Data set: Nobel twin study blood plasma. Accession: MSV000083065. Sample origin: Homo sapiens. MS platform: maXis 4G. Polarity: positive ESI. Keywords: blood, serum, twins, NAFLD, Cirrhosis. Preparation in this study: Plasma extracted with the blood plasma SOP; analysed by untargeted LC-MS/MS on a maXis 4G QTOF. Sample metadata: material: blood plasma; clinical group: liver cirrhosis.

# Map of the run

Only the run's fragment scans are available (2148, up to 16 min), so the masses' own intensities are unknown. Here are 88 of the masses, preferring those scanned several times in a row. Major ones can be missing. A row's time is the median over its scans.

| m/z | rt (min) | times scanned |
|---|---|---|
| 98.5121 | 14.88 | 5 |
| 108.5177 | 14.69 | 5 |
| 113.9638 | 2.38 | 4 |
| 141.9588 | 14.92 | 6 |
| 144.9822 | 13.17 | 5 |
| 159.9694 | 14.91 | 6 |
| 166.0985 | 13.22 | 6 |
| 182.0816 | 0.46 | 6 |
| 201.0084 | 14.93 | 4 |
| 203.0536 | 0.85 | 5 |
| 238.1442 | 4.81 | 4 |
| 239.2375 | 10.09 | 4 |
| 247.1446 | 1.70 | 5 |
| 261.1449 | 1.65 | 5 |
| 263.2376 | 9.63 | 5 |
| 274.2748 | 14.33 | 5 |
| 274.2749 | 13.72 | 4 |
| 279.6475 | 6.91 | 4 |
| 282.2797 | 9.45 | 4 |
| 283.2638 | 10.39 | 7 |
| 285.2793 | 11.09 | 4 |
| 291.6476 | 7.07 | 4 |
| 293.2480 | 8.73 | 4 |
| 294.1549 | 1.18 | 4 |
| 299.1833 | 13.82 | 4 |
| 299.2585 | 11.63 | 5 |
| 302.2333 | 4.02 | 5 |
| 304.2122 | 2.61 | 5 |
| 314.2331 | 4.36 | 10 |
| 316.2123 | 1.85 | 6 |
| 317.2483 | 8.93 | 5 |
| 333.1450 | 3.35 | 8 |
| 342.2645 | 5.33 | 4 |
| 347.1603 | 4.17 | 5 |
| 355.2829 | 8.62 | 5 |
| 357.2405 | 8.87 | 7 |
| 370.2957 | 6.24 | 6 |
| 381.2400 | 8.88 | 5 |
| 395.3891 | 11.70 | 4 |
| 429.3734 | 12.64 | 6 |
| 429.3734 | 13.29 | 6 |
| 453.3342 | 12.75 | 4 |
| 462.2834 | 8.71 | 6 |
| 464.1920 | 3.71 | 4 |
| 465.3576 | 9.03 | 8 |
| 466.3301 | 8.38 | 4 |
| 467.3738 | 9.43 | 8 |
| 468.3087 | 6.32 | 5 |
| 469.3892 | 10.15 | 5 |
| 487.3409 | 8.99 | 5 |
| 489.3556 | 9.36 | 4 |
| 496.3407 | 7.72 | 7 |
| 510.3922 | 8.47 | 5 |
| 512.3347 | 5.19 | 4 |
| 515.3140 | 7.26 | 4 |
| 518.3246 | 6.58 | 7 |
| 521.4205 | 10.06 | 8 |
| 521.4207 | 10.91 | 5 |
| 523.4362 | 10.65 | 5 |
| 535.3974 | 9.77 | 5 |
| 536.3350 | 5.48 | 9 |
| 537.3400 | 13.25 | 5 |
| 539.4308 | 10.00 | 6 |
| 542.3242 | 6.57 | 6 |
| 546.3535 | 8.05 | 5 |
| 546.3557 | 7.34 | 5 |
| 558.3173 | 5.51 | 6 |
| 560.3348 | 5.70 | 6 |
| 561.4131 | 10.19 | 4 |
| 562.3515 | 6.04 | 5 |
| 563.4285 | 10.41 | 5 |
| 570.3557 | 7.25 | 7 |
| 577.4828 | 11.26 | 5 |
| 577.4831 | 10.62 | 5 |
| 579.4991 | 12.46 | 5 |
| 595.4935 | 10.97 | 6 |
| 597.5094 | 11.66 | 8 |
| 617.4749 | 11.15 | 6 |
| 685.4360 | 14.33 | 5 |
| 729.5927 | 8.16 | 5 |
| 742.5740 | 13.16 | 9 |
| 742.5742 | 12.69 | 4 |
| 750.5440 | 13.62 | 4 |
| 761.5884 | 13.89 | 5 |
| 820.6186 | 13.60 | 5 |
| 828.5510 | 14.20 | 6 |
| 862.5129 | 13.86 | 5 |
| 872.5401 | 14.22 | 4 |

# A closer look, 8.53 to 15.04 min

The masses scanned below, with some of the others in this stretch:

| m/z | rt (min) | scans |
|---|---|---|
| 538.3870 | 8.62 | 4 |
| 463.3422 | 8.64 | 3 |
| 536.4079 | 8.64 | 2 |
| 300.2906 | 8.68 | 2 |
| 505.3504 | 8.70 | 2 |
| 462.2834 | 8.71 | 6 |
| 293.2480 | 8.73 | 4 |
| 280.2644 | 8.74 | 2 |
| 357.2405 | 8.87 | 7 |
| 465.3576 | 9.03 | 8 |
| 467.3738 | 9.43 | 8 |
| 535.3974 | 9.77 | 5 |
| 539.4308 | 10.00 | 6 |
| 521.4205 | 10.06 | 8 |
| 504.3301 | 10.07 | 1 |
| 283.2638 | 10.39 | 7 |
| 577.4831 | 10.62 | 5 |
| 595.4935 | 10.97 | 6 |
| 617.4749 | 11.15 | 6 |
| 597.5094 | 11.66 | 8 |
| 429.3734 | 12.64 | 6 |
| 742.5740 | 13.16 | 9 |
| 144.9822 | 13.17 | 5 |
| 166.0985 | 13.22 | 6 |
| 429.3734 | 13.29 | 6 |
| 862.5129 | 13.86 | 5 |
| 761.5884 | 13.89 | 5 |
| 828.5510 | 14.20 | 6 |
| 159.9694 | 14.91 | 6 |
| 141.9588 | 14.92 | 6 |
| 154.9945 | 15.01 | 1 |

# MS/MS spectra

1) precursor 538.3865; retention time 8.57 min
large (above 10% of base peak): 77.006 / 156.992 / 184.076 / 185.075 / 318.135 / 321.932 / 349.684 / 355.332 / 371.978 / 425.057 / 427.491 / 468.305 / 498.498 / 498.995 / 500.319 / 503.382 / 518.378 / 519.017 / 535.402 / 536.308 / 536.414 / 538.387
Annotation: Best ion formula, uncertain: C27H57NO7P+. Some main peaks are unassigned, so the spectrum may be mixed.

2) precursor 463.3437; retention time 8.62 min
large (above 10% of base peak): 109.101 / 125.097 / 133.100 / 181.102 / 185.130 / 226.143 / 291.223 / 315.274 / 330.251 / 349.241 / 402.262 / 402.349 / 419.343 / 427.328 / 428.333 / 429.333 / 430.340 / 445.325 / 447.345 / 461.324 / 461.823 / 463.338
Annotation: Small ions: 125.097 C8H13O+, 109.101 C8H13+.

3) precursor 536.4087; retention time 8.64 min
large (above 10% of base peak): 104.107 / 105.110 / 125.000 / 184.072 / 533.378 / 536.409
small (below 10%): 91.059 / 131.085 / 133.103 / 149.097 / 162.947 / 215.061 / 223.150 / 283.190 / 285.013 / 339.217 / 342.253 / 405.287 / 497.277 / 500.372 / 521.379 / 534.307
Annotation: Best ion formula, uncertain: C28H59NO6P+.

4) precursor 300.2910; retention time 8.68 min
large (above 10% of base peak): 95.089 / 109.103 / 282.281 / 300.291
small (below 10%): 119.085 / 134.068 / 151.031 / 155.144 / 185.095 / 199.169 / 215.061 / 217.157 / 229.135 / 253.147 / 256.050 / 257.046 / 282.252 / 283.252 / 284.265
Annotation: Best ion formula, uncertain: C18H38NO2+. A better scan would help confirm this.

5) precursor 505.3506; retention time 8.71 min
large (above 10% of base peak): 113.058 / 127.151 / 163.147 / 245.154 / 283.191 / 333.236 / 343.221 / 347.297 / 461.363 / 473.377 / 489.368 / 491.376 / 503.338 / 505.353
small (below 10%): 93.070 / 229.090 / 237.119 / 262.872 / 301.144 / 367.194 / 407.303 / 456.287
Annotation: Best ion formula, uncertain: C28H50NaO6+. A better scan would help confirm this.

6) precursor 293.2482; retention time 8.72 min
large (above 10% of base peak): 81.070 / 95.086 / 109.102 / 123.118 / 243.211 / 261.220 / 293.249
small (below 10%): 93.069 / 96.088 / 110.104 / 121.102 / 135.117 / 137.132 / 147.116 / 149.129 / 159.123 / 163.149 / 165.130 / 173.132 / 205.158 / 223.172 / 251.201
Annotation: Ion formula C19H33O2+; adduct and structure open. A better scan would help confirm this. (p = 0.97).
Annotated peaks: m/z 81.070 C6H9+ | m/z 93.069 C7H9+ | m/z 95.086 C7H11+ | m/z 123.118 C9H15+ | m/z 135.117 C10H15+ | m/z 137.132 C10H17+ | m/z 147.116 C11H15+ | m/z 163.149 C12H19+ | m/z 243.211 C18H27+ | m/z 251.201 C16H27O2+ (loss of C3H6) | m/z 293.249 C19H33O2+ (precursor)

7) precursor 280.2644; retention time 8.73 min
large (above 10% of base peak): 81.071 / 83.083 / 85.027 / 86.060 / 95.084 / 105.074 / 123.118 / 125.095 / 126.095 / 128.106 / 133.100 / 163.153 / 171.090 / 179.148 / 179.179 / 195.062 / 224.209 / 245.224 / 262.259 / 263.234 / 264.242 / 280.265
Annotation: Best ion formula, uncertain: C18H34NO+.

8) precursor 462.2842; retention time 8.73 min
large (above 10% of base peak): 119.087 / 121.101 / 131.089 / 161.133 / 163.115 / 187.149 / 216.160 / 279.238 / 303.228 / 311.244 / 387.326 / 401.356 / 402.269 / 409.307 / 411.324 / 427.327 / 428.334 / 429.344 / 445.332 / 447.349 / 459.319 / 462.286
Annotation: Small ions: 161.133 C12H17+, 121.101 C9H13+.

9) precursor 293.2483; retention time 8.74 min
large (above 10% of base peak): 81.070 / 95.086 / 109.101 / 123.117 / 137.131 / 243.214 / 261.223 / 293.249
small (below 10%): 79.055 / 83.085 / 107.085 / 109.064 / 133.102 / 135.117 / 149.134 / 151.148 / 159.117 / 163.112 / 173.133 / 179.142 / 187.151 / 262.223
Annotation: A weak lead: FA 18:3 methyl ester, C19H32O2, [M+H]+. (p = 0.52).
Annotated peaks: m/z 79.055 C6H7+ | m/z 81.070 C6H9+ | m/z 83.085 C6H11+ | m/z 95.086 C7H11+ | m/z 107.085 C8H11+ | m/z 109.064 C7H9O+ | m/z 109.101 C8H13+ | m/z 123.117 C9H15+ | m/z 133.102 C10H13+ | m/z 135.117 C10H15+ | m/z 151.148 C11H19+ | m/z 159.117 C12H15+ | m/z 163.112 C11H15O+ | m/z 293.249 C19H33O2+ (precursor)

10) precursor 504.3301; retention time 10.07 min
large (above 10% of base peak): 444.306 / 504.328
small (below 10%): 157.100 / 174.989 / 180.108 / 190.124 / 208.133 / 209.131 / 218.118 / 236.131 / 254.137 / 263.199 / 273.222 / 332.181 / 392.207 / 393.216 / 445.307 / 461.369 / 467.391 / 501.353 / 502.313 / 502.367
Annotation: Best ion formula, uncertain: C27H47NNaO6+.

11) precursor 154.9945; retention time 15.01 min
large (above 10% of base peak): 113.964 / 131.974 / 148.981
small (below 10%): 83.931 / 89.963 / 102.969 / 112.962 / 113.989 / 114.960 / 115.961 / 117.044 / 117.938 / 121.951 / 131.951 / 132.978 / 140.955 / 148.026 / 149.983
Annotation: Reads as inorganic or metal-containing ion. (p = 0.65)

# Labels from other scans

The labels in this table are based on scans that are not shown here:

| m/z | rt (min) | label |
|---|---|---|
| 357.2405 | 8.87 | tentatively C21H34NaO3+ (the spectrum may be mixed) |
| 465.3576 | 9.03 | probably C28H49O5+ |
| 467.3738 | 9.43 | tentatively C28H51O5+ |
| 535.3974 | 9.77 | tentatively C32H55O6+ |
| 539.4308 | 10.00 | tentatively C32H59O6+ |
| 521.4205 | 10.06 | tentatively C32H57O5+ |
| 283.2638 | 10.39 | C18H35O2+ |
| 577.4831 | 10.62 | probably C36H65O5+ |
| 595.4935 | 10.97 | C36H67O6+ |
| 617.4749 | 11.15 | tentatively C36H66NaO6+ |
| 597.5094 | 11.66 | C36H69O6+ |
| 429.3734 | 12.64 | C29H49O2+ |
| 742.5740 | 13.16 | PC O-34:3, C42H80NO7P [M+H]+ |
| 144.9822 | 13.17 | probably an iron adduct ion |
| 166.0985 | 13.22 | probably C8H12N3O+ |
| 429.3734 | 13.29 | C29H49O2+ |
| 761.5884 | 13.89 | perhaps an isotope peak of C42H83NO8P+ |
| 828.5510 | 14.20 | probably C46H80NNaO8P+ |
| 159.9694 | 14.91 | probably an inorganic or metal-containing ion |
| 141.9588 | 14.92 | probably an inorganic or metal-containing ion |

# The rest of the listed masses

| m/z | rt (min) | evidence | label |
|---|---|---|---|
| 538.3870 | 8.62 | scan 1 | tentatively C27H57NO7P+ (the spectrum may be mixed) |
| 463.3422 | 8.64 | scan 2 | unknown |
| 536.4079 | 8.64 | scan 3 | tentatively C28H59NO6P+ |
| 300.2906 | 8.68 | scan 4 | tentatively C18H38NO2+ |
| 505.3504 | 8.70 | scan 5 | tentatively C28H50NaO6+ |
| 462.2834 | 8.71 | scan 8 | unknown |
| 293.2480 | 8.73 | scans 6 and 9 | tentatively FA 18:3 methyl ester, C19H32O2 [M+H]+ |
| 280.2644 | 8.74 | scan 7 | tentatively C18H34NO+ |
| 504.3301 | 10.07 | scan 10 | tentatively C27H47NNaO6+ |
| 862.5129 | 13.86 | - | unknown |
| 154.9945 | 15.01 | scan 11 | probably an inorganic or metal-containing ion |